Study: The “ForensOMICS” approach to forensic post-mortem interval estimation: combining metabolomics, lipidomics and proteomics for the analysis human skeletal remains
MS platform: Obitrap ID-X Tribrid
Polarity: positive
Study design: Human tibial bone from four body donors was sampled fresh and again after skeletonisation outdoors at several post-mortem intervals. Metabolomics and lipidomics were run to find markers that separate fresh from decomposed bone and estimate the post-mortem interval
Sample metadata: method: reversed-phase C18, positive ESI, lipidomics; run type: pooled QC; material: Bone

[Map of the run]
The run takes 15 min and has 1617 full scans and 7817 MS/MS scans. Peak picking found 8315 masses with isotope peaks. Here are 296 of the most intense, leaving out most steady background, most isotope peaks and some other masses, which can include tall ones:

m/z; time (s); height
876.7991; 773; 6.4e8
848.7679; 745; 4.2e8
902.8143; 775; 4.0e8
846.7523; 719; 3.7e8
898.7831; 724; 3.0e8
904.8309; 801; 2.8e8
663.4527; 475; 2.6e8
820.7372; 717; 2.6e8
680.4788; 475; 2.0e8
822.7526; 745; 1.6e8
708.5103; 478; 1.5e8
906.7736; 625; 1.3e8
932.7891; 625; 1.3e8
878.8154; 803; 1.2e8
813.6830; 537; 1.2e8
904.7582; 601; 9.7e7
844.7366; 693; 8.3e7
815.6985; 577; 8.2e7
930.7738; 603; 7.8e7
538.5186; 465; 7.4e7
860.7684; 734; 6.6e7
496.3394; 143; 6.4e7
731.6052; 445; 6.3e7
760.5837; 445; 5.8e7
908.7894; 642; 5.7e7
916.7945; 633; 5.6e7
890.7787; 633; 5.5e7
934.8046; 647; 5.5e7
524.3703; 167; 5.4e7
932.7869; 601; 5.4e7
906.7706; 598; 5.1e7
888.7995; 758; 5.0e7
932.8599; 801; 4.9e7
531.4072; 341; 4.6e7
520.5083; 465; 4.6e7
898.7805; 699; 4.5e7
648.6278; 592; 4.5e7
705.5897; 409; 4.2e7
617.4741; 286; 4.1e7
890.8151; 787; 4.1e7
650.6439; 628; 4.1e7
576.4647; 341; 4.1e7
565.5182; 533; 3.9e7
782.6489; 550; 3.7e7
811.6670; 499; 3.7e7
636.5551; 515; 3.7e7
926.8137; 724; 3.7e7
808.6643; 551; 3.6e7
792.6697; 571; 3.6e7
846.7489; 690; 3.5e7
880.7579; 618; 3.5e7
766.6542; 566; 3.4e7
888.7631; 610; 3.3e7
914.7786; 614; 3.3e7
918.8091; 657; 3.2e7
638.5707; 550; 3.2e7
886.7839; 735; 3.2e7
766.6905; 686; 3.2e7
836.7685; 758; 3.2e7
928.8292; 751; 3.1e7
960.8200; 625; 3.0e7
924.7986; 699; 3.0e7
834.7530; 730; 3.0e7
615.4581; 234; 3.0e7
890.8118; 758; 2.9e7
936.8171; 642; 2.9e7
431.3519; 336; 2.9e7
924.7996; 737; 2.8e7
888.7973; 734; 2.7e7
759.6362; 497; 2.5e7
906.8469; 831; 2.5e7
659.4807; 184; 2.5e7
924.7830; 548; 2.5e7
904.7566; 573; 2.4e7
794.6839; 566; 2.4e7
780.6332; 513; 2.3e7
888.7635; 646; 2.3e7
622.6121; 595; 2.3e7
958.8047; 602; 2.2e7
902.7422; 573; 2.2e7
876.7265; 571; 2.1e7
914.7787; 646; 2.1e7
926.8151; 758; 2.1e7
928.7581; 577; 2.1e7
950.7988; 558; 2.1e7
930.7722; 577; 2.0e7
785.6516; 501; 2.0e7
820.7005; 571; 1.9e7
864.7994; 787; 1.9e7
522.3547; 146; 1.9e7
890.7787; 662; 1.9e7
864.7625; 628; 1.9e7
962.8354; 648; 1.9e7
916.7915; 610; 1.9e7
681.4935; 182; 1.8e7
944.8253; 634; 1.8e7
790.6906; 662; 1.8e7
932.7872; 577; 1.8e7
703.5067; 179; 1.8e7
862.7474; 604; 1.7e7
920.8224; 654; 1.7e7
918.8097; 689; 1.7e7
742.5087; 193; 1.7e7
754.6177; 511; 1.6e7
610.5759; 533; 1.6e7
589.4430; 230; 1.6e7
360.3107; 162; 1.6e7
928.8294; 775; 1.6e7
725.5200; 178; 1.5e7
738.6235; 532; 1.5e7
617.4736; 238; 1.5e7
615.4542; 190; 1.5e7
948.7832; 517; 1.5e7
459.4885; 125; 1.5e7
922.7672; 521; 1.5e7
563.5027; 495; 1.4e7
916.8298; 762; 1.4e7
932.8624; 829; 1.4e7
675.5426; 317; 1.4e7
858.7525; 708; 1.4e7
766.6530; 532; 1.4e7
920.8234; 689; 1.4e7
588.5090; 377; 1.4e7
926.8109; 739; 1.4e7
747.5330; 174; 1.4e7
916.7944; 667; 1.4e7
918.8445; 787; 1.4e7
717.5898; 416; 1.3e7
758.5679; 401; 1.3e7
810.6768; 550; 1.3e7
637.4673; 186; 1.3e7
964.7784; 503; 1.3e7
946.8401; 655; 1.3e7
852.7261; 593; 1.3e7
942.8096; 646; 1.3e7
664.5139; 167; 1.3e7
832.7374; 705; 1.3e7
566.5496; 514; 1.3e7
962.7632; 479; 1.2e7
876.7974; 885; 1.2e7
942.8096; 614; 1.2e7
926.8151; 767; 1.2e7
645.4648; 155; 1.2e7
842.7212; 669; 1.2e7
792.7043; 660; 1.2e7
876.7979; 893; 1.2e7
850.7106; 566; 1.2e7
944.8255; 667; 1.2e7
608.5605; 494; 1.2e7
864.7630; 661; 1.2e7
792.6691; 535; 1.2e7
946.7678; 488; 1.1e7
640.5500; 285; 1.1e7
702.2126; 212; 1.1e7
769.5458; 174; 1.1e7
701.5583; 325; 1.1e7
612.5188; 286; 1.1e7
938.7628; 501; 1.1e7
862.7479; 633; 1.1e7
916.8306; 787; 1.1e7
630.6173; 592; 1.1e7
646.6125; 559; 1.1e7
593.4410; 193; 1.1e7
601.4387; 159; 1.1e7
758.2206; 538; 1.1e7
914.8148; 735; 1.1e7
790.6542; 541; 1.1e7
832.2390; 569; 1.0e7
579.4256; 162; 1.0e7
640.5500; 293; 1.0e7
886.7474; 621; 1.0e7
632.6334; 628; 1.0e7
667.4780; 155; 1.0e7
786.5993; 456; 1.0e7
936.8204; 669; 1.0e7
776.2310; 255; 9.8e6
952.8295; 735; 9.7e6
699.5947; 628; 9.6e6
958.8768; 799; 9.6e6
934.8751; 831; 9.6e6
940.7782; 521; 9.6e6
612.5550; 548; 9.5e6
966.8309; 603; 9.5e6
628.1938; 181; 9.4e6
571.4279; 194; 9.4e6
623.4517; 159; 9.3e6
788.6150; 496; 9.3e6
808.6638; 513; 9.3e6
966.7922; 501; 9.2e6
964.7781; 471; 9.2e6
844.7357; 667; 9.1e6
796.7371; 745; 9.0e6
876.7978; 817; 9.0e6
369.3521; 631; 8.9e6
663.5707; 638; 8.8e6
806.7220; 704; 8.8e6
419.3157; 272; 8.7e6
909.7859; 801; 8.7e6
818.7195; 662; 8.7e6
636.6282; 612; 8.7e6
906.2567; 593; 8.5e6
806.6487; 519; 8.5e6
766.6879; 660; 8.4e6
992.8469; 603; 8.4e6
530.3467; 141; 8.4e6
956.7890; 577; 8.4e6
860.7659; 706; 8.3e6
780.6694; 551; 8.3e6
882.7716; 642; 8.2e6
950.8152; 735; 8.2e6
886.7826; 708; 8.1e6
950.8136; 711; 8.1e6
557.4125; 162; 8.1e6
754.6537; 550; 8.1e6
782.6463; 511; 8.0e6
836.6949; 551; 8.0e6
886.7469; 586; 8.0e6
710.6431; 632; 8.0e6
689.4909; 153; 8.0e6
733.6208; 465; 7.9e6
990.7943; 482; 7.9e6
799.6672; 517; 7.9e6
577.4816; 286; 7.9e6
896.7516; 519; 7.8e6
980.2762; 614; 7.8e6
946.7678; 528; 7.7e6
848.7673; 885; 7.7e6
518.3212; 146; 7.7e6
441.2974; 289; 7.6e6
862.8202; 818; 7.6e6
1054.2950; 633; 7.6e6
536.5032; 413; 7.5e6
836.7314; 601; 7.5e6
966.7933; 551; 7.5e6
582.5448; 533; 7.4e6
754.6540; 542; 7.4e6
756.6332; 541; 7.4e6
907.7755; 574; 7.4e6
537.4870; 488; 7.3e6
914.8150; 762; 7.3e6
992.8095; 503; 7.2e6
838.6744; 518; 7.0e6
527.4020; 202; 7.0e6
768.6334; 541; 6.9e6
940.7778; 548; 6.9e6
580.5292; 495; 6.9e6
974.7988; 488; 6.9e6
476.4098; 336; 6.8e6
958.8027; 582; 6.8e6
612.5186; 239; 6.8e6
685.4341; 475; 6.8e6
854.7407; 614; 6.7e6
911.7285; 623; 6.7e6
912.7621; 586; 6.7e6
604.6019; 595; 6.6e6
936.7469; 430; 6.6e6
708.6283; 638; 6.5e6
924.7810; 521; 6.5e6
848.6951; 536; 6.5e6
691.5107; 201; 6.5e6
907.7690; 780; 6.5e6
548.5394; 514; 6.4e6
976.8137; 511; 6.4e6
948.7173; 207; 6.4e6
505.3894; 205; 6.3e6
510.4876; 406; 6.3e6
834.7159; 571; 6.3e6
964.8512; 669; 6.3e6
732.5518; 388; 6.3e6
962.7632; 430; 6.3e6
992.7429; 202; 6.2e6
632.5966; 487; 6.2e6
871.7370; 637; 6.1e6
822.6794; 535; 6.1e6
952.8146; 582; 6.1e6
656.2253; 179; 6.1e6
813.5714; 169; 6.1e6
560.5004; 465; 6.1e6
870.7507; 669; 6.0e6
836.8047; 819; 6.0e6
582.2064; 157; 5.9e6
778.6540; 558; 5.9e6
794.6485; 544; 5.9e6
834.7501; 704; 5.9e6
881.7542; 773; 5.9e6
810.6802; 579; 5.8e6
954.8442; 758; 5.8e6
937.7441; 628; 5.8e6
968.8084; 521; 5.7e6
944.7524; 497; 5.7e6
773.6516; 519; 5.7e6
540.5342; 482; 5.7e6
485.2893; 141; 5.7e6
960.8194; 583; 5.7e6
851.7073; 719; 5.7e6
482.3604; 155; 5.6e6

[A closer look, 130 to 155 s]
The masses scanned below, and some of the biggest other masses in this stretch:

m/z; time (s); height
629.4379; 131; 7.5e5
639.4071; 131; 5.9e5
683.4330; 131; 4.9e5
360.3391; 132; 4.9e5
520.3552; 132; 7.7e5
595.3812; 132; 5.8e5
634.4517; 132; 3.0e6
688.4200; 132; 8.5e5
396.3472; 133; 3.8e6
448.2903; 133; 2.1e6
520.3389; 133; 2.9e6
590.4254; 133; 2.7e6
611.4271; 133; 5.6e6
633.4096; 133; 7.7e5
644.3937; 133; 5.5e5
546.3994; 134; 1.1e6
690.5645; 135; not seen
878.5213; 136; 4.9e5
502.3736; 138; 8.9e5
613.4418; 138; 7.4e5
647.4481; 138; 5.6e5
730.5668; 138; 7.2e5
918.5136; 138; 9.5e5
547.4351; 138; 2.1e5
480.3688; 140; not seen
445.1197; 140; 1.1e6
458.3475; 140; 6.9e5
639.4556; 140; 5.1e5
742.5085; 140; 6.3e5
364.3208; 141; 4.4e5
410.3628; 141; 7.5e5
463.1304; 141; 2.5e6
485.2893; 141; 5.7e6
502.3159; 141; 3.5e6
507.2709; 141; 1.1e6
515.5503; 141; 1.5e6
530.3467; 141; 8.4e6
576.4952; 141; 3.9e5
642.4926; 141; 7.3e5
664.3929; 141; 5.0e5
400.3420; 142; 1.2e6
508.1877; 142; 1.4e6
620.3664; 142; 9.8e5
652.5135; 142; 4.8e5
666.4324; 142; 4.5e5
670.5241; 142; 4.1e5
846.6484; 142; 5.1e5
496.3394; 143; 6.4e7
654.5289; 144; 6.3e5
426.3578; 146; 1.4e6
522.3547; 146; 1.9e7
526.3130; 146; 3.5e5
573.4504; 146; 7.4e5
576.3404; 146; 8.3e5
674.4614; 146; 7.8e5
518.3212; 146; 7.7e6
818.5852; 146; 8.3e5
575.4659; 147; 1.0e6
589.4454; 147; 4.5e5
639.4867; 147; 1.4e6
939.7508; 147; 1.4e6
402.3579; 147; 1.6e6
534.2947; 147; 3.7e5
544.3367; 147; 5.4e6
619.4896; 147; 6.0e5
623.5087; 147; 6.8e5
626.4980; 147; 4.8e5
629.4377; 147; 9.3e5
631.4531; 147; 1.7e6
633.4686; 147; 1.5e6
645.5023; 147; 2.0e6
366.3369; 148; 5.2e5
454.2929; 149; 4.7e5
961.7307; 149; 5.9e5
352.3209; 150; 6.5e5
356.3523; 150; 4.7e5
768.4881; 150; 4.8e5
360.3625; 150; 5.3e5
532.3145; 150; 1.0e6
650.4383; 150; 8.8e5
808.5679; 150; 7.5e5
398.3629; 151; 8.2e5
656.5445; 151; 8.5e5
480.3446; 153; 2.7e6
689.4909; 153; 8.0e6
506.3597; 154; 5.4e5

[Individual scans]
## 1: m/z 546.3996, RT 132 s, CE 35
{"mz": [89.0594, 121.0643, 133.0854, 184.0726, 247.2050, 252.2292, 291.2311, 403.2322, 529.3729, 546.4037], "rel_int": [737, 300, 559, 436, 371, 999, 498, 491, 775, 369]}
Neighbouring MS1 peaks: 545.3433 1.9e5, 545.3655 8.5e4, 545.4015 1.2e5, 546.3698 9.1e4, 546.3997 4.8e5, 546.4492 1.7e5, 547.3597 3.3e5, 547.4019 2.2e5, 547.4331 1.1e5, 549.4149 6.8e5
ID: Neutral losses: NH3 to 529.3729. Small ions: 133.0854 C6H13O3+, 121.0643 C8H9O+, 89.0594 C4H9O2+.

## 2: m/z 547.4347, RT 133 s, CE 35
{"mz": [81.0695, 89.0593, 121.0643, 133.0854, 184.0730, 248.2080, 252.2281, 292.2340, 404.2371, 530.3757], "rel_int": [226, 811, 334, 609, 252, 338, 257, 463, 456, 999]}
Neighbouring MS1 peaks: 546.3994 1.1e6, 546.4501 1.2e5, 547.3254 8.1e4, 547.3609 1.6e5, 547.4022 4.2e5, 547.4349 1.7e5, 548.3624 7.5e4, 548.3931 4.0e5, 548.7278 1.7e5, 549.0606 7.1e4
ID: Small ions: 133.0854 C6H13O3+, 121.0643 C8H9O+, 89.0593 C4H9O2+, 81.0695 C6H9+. The spectrum may be mixed.

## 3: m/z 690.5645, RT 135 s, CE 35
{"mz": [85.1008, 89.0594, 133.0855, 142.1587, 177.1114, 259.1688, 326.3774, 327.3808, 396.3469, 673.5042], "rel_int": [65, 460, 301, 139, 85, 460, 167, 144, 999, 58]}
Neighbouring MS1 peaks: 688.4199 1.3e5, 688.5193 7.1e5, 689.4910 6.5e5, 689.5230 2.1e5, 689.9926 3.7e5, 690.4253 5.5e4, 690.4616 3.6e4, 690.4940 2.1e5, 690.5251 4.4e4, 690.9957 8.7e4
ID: Small ions: 142.1587 C9H20N+, 133.0855 C6H13O3+, 89.0594 C4H9O2+, 85.1008 C6H13+.

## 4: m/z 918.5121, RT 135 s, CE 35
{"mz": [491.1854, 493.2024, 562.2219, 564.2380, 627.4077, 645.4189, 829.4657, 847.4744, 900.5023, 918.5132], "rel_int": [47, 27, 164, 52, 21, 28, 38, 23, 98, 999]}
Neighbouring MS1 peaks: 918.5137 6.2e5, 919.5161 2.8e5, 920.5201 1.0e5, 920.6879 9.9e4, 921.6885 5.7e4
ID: Tentatively Verucopeptin, CCC(C)CC(C)CC(C)C=C(C)C1OC(O)(C(C)(O)C(=O)NC2C(=O)N3NCCCC3C(=O)N(O)CC(=O)N(C)CC(=O)NCC(=O)N(C)CC(=O)OC2C(C)C)CCC1OC or a related isomer (C43H73N7O13, [M+Na]+).
Fragment ions:
847.4744 = C40H68N6NaO12+
900.5023 = C43H71N7NaO12+
918.5132 = C43H73N7NaO13+ precursor
Candidates for C43H73N7O13 [M+Na]+, with the chance of each:
Verucopeptin, CCC(C)CC(C)CC(C)C=C(C)C1OC(O)(C(C)(O)C(=O)NC2C(=O)N3NCCCC3C(=O)N(O)CC(=O)N(C)CC(=O)NCC(=O)N(C)CC(=O)OC2C(C)C)CCC1OC, p=41%
CCC(C)CC(C)CC(C)C=C(C)C(O)C(CCC(=O)C(C)(O)C(=O)N1C(=O)CN(C)C(=O)CNC(=O)CN(C)C(=O)CN(O)C(=O)C2CCCNN2C(=O)C1C(O)C(C)C)OC, p=8%
other, p=51%

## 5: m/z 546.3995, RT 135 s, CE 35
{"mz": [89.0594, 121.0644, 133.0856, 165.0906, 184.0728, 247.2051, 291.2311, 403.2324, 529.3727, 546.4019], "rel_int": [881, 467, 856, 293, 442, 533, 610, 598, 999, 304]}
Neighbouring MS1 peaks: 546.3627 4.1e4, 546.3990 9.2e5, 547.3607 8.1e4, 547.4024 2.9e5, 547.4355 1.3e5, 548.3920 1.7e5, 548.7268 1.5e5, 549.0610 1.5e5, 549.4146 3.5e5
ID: The ion is best explained as C29H56NO8+.
Fragment ions:
121.0644 = C8H9O+
165.0906 = C10H13O2+
247.2051 = C17H27O+
291.2311 = C19H31O2+
403.2324 = C20H35O8+
529.3727 = C29H53O8+
546.4019 = C29H56NO8+ precursor

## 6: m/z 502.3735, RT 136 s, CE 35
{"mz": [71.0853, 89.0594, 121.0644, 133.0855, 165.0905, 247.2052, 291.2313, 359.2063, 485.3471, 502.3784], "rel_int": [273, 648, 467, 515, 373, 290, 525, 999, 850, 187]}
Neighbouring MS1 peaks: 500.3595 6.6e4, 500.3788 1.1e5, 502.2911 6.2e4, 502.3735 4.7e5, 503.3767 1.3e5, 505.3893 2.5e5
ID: Likely formula C27H48O7 ([M+NH4]+, ion C27H52NO7+).
Fragment ions:
71.0853 = C5H11+
121.0644 = C8H9O+
165.0905 = C10H13O2+
247.2052 = C17H27O+
359.2063 = C18H31O7+
485.3471 = C27H49O7+
Candidates for C27H48O7 [M+NH4]+, with the chance of each:
CCCCCCC(C)(C)c1ccc(OCCOCCOCCOCCOCCOCCO)cc1, p=13%
CCCCCCCCCc1ccc(OCCOCCOCCOCCOCCOCCO)cc1, p=12%
other, p=75%

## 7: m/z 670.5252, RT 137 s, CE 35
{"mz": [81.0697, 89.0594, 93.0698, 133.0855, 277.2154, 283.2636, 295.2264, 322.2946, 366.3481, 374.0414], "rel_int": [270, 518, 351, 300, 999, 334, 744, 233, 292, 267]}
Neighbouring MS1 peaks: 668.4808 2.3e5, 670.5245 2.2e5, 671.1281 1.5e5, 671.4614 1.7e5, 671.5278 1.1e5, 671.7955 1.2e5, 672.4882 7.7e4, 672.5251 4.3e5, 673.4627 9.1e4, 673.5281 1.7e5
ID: Small ions: 133.0855 C6H13O3+, 93.0698 C7H9+, 89.0594 C4H9O2+, 81.0697 C6H9+. Candidate ion formulas, none certain: C38H72NO8+, score 0.23.

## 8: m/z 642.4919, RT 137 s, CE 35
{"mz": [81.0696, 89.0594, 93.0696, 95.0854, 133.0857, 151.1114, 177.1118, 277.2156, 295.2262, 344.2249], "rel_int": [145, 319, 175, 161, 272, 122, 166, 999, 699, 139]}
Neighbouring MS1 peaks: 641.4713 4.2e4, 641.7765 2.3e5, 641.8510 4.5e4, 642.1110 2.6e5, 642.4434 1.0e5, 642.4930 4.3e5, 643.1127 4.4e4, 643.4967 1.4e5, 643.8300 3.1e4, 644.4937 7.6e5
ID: Likely formula C36H64O8 ([M+NH4]+, ion C36H68NO8+). This scan alone may not settle the call. The spectrum may be mixed.
Fragment ions:
81.0696 = C6H9+
93.0696 = C7H9+
95.0854 = C7H11+
151.1114 = C10H15O+
277.2156 = C18H29O2+
295.2262 = C18H31O3+

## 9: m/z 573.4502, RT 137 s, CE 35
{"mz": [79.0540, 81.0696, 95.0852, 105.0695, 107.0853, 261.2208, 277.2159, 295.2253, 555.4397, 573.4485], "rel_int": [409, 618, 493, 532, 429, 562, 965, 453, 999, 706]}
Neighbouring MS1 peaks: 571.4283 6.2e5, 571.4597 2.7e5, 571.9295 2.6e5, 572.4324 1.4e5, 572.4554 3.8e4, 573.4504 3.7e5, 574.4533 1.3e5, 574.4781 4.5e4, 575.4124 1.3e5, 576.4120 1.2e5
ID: Ion formula probably C36H61O5+.
Fragment ions:
79.0540 = C6H7+
81.0696 = C6H9+
95.0852 = C7H11+
105.0695 = C8H9+
107.0853 = C8H11+
261.2208 = C18H29O+
277.2159 = C18H29O2+
295.2253 = C18H31O3+
555.4397 = C36H59O4+
573.4485 = C36H61O5+ precursor

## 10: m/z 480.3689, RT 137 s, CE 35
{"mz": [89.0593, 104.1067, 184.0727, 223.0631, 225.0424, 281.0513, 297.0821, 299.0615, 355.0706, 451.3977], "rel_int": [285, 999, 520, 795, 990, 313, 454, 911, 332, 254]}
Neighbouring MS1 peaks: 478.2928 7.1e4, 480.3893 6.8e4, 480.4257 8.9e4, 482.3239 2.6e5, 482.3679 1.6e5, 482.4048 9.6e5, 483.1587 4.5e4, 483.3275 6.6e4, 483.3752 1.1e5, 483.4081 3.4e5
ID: Small ions: 104.1067 C5H14NO+, 89.0593 C4H9O2+.

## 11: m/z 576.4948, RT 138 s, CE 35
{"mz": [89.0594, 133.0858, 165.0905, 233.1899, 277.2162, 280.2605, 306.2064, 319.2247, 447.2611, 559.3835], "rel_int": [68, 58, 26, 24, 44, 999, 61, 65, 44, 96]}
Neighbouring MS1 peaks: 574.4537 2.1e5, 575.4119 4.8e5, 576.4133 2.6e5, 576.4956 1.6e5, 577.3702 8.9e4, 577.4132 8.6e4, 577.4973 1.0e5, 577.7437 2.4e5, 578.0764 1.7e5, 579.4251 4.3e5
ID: Small ions: 133.0858 C6H13O3+, 89.0594 C4H9O2+. The spectrum may be mixed.

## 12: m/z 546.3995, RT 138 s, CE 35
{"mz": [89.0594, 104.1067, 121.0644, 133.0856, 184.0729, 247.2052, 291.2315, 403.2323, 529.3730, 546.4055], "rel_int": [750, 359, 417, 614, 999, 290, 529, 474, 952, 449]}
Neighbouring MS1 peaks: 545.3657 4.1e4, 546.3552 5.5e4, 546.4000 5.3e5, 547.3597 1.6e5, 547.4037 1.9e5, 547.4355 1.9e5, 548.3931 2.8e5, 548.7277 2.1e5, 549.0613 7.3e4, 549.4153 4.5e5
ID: Neutral losses: NH3 to 529.3730. Small ions: 133.0856 C6H13O3+, 121.0644 C8H9O+, 104.1067 C5H14NO+, 89.0594 C4H9O2+.

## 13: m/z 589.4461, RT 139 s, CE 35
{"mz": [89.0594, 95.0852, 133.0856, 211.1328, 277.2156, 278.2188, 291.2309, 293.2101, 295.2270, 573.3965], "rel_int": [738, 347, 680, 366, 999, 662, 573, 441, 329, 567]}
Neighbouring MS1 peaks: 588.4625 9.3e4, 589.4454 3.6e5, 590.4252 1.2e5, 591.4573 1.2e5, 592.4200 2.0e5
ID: Ion formula probably C36H61O6+.
Fragment ions:
95.0852 = C7H11+
211.1328 = C12H19O3+
277.2156 = C18H29O2+
291.2309 = C19H31O2+
293.2101 = C18H29O3+
295.2270 = C18H31O3+

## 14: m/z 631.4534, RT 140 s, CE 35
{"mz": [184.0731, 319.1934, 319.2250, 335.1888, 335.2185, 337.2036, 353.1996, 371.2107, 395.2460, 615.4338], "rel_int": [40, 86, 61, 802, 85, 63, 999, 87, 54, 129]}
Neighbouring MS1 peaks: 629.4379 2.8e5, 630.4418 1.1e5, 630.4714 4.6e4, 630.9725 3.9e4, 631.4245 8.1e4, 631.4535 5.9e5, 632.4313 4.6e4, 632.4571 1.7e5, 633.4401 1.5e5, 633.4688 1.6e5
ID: Ion formula probably C36H64NaO7+. This scan alone may not settle the call. Much of the strong signal is not assigned to this ion.

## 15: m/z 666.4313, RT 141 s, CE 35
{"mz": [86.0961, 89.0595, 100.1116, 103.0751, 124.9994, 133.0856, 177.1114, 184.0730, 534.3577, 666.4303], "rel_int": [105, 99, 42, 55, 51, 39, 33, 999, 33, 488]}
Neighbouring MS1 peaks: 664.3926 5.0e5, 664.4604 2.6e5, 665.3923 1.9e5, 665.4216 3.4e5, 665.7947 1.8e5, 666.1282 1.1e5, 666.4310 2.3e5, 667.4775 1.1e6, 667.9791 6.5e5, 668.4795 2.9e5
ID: Ion formula probably C33H65NO10P+. The spectrum may be mixed.
Fragment ions:
86.0961 = C5H12N+
89.0595 = C4H9O2+
100.1116 = C6H14N+
103.0751 = C5H11O2+
124.9994 = C2H6O4P+
184.0730 = C5H15NO4P+
666.4303 = C33H65NO10P+ precursor

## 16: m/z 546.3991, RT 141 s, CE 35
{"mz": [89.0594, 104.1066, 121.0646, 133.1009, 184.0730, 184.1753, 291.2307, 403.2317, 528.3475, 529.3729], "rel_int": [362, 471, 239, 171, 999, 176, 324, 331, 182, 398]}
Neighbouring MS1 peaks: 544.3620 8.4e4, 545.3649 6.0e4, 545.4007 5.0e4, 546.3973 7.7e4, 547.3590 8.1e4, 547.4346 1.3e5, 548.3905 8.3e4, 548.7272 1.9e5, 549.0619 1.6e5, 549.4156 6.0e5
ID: Neutral losses: NH3 to 529.3729. Small ions: 133.1009 C10H13+, 121.0646 C8H9O+, 104.1066 C5H14NO+, 89.0594 C4H9O2+.

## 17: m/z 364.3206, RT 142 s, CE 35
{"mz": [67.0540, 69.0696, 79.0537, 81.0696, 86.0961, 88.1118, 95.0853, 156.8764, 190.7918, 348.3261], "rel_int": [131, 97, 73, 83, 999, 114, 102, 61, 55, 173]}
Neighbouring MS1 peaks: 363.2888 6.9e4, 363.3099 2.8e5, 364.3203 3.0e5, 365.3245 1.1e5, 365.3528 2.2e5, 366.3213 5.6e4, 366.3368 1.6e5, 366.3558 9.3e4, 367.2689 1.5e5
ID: The ion is C23H42NO2+.
Fragment ions:
67.0540 = C5H7+
69.0696 = C5H9+
79.0537 = C6H7+
81.0696 = C6H9+
86.0961 = C5H12N+
88.1118 = C5H14N+
95.0853 = C7H11+

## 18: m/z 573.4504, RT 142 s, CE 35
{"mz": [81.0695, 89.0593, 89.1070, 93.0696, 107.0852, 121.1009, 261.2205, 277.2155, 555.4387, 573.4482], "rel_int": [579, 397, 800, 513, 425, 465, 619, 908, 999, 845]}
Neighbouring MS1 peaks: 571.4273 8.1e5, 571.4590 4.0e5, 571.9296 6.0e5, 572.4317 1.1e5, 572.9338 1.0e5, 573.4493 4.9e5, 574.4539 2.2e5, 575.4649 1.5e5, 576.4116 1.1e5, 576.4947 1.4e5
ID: Ion formula probably C36H61O5+. This scan alone may not settle the call.
Fragment ions:
81.0695 = C6H9+
93.0696 = C7H9+
107.0852 = C8H11+
121.1009 = C9H13+
261.2205 = C18H29O+
277.2155 = C18H29O2+
555.4387 = C36H59O4+
573.4482 = C36H61O5+ precursor

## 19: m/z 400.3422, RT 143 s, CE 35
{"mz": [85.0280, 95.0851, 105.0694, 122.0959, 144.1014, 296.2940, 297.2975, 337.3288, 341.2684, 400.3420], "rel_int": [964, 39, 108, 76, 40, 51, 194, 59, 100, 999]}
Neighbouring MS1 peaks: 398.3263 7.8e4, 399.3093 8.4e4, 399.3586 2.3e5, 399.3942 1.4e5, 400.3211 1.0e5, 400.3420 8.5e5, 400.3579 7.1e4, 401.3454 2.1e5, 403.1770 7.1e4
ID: Fragments are those of a acylcarnitine. Mass fits CAR 16:0, C23H45NO4, as [M+H]+.
Fragment ions:
85.0280 = C4H5O2+
95.0851 = C7H11+
105.0694 = C8H9+
122.0959 = C8H12N+
144.1014 = C7H14NO2+
296.2940 = C19H38NO+
341.2684 = C20H37O4+
400.3420 = C23H46NO4+ precursor

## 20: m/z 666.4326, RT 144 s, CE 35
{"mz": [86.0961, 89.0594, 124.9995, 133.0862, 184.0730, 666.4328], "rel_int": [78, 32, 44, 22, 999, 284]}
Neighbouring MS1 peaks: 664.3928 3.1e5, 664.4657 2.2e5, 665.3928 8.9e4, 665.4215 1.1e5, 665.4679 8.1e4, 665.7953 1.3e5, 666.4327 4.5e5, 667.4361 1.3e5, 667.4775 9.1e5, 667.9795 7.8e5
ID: Lipid PC 25:1;O2 (C33H64NO10P, [M+H]+); chains and positions are not fixed.
Fragment ions:
86.0961 = C5H12N+
124.9995 = C2H6O4P+
184.0730 = C5H15NO4P+
666.4328 = C33H65NO10P+ precursor

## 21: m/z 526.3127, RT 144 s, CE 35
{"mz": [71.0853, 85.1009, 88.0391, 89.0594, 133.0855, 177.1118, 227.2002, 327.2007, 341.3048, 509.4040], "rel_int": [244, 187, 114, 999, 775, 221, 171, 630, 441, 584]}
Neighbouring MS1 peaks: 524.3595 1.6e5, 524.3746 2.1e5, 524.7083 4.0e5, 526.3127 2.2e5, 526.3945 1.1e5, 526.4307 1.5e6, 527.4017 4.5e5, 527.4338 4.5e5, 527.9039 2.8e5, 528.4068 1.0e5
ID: A weak lead: LPS 18:0, C24H48NO9P, [M+H]+. The spectrum may be mixed.
Fragment ions:
71.0853 = C5H11+
85.1009 = C6H13+
88.0391 = C3H6NO2+
89.0594 = C4H9O2+
133.0855 = C6H13O3+
177.1118 = C8H17O4+
227.2002 = C14H27O2+
341.3048 = C21H41O3+

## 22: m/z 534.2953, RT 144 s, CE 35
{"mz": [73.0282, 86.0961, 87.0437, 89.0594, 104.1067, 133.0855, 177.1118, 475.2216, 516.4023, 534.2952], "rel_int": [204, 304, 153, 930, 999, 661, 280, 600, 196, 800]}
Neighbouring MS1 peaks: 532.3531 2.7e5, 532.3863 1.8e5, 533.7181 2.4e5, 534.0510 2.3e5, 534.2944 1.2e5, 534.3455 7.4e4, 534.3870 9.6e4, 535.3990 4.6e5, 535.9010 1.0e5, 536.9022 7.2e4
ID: A weak lead: LPC 16:0, C24H50NO7P, [M+K]+. This ion alone may not settle the call. The spectrum may be mixed.
Fragment ions:
73.0282 = C3H5O2+
86.0961 = C5H12N+
87.0437 = C4H7O2+
104.1067 = C5H14NO+
475.2216 = C21H41KO7P+
534.2952 = C24H50KNO7P+ precursor

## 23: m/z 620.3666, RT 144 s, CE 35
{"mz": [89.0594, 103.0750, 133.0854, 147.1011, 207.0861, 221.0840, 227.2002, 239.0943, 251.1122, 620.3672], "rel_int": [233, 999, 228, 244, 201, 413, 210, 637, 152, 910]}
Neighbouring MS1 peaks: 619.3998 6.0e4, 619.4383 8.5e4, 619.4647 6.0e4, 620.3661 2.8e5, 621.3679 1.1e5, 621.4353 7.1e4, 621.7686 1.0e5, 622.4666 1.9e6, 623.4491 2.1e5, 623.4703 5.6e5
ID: Small ions: 147.1011 C7H15O3+, 133.0854 C6H13O3+, 103.0750 C5H11O2+, 89.0594 C4H9O2+.

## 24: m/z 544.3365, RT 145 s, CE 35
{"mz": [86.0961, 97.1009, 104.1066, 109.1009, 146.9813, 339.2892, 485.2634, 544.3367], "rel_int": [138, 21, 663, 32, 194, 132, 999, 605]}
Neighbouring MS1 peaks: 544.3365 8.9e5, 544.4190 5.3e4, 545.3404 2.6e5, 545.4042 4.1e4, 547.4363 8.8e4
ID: [M+Na]+ of LPC 18:1, C26H52NO7P; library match, given at the level the spectrum supports. The chain is known only by its carbons and double bonds.
Fragment ions:
86.0961 = C5H12N+
97.1009 = C7H13+
104.1066 = C5H14NO+
109.1009 = C8H13+
146.9813 = C2H5NaO4P+
339.2892 = C21H39O3+
485.2634 = C23H43NaO7P+
544.3367 = C26H52NNaO7P+ precursor

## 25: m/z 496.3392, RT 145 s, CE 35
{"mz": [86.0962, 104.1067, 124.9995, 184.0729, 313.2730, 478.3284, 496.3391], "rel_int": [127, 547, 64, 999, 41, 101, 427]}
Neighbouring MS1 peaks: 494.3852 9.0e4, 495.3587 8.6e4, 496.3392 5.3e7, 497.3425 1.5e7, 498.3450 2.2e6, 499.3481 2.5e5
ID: Level 3: LPC 16:0 | C24H50NO7P | [M+H]+.
Fragment ions:
86.0962 = C5H12N+
104.1067 = C5H14NO+
124.9995 = C2H6O4P+
184.0729 = C5H15NO4P+
313.2730 = C19H37O3+
478.3284 = C24H49NO6P+
496.3391 = C24H51NO7P+ precursor

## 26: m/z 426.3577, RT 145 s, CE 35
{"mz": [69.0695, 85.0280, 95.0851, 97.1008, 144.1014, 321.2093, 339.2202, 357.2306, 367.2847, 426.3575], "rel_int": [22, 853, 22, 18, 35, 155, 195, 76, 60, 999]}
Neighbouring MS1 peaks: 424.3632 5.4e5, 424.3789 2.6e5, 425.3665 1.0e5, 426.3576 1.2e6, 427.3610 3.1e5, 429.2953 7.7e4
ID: CAR 18:1, C25H47NO4, [M+H]+; acylcarnitine by its class-specific fragments.
Fragment ions:
85.0280 = C4H5O2+
144.1014 = C7H14NO2+
426.3575 = C25H48NO4+ precursor

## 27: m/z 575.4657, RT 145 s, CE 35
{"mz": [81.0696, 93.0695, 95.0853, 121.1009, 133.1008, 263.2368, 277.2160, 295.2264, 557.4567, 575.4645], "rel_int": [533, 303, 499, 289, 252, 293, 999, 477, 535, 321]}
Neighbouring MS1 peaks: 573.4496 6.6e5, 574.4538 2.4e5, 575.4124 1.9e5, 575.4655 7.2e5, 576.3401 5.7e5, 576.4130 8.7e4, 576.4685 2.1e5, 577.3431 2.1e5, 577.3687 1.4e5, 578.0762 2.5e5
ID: Ion formula probably C36H63O5+.
Fragment ions:
81.0696 = C6H9+
93.0695 = C7H9+
95.0853 = C7H11+
121.1009 = C9H13+
133.1008 = C10H13+
263.2368 = C18H31O+
277.2160 = C18H29O2+
295.2264 = C18H31O3+
557.4567 = C36H61O4+
575.4645 = C36H63O5+ precursor

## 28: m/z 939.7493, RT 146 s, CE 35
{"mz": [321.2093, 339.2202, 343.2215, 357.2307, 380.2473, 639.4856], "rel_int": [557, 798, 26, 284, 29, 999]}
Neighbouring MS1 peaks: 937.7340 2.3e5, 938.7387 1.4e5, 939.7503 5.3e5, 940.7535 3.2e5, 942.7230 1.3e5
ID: Ion formula probably C54H104N2O8P+. This scan alone may not settle the call.

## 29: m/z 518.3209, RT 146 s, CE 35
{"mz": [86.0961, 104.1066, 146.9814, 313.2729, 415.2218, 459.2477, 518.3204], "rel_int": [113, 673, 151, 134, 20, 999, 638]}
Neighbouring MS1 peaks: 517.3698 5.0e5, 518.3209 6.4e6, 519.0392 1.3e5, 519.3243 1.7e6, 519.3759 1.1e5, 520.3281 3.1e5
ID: Appears at about the same time as scan 22, and the two masses fit one molecule, C24H50NO7P, as [M+K]+ there and [M+Na]+ here. C24H50NO7P, seen as [M+Na]+: LPC 16:0.
Fragment ions:
86.0961 = C5H12N+
104.1066 = C5H14NO+
146.9814 = C2H5NaO4P+
313.2729 = C19H37O3+
415.2218 = C19H37NaO6P+
459.2477 = C21H41NaO7P+
518.3204 = C24H50NNaO7P+ precursor

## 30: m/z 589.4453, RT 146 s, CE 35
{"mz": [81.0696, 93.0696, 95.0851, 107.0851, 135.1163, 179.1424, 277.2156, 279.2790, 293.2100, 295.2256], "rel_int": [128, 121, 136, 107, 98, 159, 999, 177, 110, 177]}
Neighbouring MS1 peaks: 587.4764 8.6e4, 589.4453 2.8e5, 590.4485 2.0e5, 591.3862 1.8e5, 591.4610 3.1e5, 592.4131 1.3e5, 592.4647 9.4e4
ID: The ion is C36H61O6+.
Fragment ions:
81.0696 = C6H9+
93.0696 = C7H9+
95.0851 = C7H11+
107.0851 = C8H11+
135.1163 = C10H15+
179.1424 = C12H19O+
277.2156 = C18H29O2+
293.2100 = C18H29O3+
295.2256 = C18H31O3+

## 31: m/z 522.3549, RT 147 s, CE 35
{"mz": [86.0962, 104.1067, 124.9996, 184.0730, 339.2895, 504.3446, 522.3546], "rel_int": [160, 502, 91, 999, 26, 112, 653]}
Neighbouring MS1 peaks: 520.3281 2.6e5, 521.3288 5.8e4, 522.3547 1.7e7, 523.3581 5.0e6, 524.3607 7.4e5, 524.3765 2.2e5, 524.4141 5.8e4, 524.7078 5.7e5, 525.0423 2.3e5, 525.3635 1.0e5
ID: Lipid: LPC 18:1 (C26H52NO7P, [M+H]+).
Fragment ions:
86.0962 = C5H12N+
104.1067 = C5H14NO+
124.9996 = C2H6O4P+
184.0730 = C5H15NO4P+
504.3446 = C26H51NO6P+
522.3546 = C26H53NO7P+ precursor

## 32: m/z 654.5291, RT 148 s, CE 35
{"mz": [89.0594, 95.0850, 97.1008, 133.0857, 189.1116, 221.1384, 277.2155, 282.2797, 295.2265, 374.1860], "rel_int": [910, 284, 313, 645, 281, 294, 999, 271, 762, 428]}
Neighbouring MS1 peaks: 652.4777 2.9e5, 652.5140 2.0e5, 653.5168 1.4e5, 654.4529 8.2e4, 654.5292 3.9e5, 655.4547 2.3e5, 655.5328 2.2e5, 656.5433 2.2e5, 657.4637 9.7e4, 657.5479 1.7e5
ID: Ion formula probably C38H72NO7+.
Fragment ions:
95.0850 = C7H11+
97.1008 = C7H13+
189.1116 = C9H17O4+
277.2155 = C18H29O2+
295.2265 = C18H31O3+

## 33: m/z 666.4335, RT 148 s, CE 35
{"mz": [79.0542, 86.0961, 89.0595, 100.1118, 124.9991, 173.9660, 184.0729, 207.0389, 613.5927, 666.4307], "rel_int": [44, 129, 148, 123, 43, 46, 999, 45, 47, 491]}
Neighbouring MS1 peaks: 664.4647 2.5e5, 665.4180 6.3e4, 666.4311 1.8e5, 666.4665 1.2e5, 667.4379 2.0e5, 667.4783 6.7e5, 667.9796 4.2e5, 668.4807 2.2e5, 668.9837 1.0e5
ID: Small ions: 100.1118 C6H14N+, 89.0595 C4H9O2+, 86.0961 C5H12N+.

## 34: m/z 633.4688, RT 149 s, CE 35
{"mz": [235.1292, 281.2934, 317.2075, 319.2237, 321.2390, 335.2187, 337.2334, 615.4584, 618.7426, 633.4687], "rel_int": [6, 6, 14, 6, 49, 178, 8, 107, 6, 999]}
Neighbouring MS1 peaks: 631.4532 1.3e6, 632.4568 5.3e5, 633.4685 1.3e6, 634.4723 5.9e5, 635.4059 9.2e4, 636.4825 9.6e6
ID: Likely formula C36H66O7 ([M+Na]+, ion C36H66NaO7+).
Fragment ions:
317.2075 = C18H30NaO3+
321.2390 = C18H34NaO3+
335.2187 = C18H32NaO4+
337.2334 = C18H34NaO4+
615.4584 = C36H64NaO6+
633.4687 = C36H66NaO7+ precursor

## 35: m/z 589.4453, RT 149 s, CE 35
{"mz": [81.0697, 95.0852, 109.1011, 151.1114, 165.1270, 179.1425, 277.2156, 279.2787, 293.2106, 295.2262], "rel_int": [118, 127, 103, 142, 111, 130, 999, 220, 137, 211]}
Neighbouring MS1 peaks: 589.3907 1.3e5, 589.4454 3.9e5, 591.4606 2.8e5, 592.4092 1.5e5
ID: Ion formula probably C36H61O6+.
Fragment ions:
81.0697 = C6H9+
95.0852 = C7H11+
109.1011 = C8H13+
151.1114 = C10H15O+
165.1270 = C11H17O+
179.1425 = C12H19O+
277.2156 = C18H29O2+
293.2106 = C18H29O3+
295.2262 = C18H31O3+

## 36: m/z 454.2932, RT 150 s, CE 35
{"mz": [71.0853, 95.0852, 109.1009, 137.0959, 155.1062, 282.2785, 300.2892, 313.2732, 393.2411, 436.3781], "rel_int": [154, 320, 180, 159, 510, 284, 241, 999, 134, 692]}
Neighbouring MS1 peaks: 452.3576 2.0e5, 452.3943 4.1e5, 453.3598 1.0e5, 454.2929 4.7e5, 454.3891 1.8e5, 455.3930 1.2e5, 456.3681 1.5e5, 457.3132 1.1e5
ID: [M+H]+ of LPE 16:0, C21H44NO7P (rule-based lipid annotation).
Fragment ions:
71.0853 = C5H11+
95.0852 = C7H11+
109.1009 = C8H13+
137.0959 = C9H13O+
155.1062 = C9H15O2+
282.2785 = C18H36NO+
300.2892 = C18H38NO2+
313.2732 = C19H37O3+

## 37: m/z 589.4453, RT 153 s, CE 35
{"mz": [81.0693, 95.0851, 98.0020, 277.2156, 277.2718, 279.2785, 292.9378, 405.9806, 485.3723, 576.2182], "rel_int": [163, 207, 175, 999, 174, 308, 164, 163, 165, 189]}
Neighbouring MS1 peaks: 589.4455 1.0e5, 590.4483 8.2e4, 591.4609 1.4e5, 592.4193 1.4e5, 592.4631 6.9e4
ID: The ion is C36H61O6+. This scan alone may not settle the call.
Fragment ions:
81.0693 = C6H9+
95.0851 = C7H11+
277.2156 = C18H29O2+

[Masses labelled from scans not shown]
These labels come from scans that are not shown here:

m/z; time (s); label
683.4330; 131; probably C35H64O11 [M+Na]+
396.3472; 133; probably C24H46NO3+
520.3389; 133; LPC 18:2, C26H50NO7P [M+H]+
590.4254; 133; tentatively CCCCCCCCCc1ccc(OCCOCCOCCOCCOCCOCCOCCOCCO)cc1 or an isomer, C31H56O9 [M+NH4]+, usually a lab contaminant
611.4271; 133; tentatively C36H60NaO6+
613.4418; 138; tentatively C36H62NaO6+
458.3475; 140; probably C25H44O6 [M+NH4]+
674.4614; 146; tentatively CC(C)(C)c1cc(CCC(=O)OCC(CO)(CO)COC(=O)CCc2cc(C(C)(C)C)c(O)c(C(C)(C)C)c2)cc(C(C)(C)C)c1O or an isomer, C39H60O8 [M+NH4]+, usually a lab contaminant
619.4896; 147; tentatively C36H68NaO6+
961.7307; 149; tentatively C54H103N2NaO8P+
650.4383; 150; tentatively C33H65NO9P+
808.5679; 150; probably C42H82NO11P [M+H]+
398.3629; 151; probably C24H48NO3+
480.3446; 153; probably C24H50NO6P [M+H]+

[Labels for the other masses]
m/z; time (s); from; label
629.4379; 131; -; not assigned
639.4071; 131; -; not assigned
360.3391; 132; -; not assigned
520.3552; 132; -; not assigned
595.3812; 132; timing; probably [M+Na]+ of the molecule that gives 590.4254 (tentatively CCCCCCCCCc1ccc(OCCOCCOCCOCCOCCOCCOCCOCCO)cc1 or an isomer), usually a lab contaminant
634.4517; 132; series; likely a PEG-type polymer or detergent, one of a series with steps of C2H4O
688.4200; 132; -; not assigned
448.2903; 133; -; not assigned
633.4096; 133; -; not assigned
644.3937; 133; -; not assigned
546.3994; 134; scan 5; C29H56NO8+, in a PEG-type series, so probably a contaminant
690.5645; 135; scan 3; not assigned
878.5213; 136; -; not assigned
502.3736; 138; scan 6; probably C27H48O7 [M+NH4]+, in a PEG-type series, so probably a contaminant
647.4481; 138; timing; probably [M+Na]+ of the molecule that gives 642.4926 (C36H64O8)
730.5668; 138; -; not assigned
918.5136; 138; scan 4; tentatively Verucopeptin or an isomer, C43H73N7O13 [M+Na]+
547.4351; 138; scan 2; not assigned
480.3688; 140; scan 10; not assigned
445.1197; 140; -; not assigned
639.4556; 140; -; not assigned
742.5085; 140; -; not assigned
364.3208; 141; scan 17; C23H42NO2+
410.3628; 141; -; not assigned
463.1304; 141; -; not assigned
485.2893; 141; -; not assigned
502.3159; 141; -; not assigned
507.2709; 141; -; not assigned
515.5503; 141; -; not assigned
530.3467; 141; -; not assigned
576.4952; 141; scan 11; not assigned
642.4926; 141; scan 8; probably C36H64O8 [M+NH4]+ (the spectrum may be mixed)
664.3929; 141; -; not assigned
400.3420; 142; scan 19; CAR 16:0, C23H45NO4 [M+H]+
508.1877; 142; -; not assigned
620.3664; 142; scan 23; not assigned
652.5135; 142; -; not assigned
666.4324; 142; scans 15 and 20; PC 25:1;O2, C33H64NO10P [M+H]+
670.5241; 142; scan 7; not assigned
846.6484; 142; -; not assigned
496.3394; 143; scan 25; LPC 16:0, C24H50NO7P [M+H]+
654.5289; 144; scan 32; tentatively C38H72NO7+
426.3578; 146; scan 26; CAR 18:1, C25H47NO4 [M+H]+
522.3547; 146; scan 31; LPC 18:1, C26H52NO7P [M+H]+
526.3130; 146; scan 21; tentatively LPS 18:0, C24H48NO9P [M+H]+ (the spectrum may be mixed)
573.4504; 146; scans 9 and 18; tentatively C36H61O5+
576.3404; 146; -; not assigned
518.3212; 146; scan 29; putatively LPC 16:0, C24H50NO7P [M+Na]+
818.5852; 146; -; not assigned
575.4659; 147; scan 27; tentatively C36H63O5+
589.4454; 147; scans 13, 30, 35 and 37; tentatively C36H61O6+
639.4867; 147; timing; probably an in-source fragment of the molecule that gives 939.7508 (tentatively C54H104N2O8P+)
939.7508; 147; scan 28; tentatively C54H104N2O8P+
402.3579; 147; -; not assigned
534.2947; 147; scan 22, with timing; probably [M+K]+ of the molecule that gives 518.3212 (putatively LPC 16:0)
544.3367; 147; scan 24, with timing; probably [M+Na]+ of the molecule that gives 522.3547 (LPC 18:1)
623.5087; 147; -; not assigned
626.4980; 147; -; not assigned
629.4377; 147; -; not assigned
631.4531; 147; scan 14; tentatively C36H64NaO7+ (the spectrum may be mixed)
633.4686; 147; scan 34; probably C36H66O7 [M+Na]+
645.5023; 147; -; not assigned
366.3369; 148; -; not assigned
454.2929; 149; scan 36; LPE 16:0, C21H44NO7P [M+H]+
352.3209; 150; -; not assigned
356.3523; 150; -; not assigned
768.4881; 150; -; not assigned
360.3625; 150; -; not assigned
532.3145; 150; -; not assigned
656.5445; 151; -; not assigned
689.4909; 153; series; likely a PEG-type polymer or detergent, one of a series with steps of C2H4O
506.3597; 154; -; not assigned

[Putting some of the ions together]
- At 133 s, 2 masses probably come from one molecule, tentatively CCCCCCCCCc1ccc(OCCOCCOCCOCCOCCOCCOCCOCCO)cc1 or an isomer (C31H56O9), usually a lab contaminant: 590.4254 [M+NH4]+ and 595.3812 [M+Na]+.
- At 141 s, 2 masses probably come from one molecule, C36H64O8: 642.4926 [M+NH4]+ and 647.4481 [M+Na]+.
- At 146 s, 2 masses probably come from one molecule, LPC 18:1 (C26H52NO7P): 522.3547 [M+H]+ and 544.3367 [M+Na]+.
- At 146 s, 2 masses probably come from one molecule, putatively LPC 16:0 (C24H50NO7P): 518.3212 [M+Na]+ and 534.2947 [M+K]+.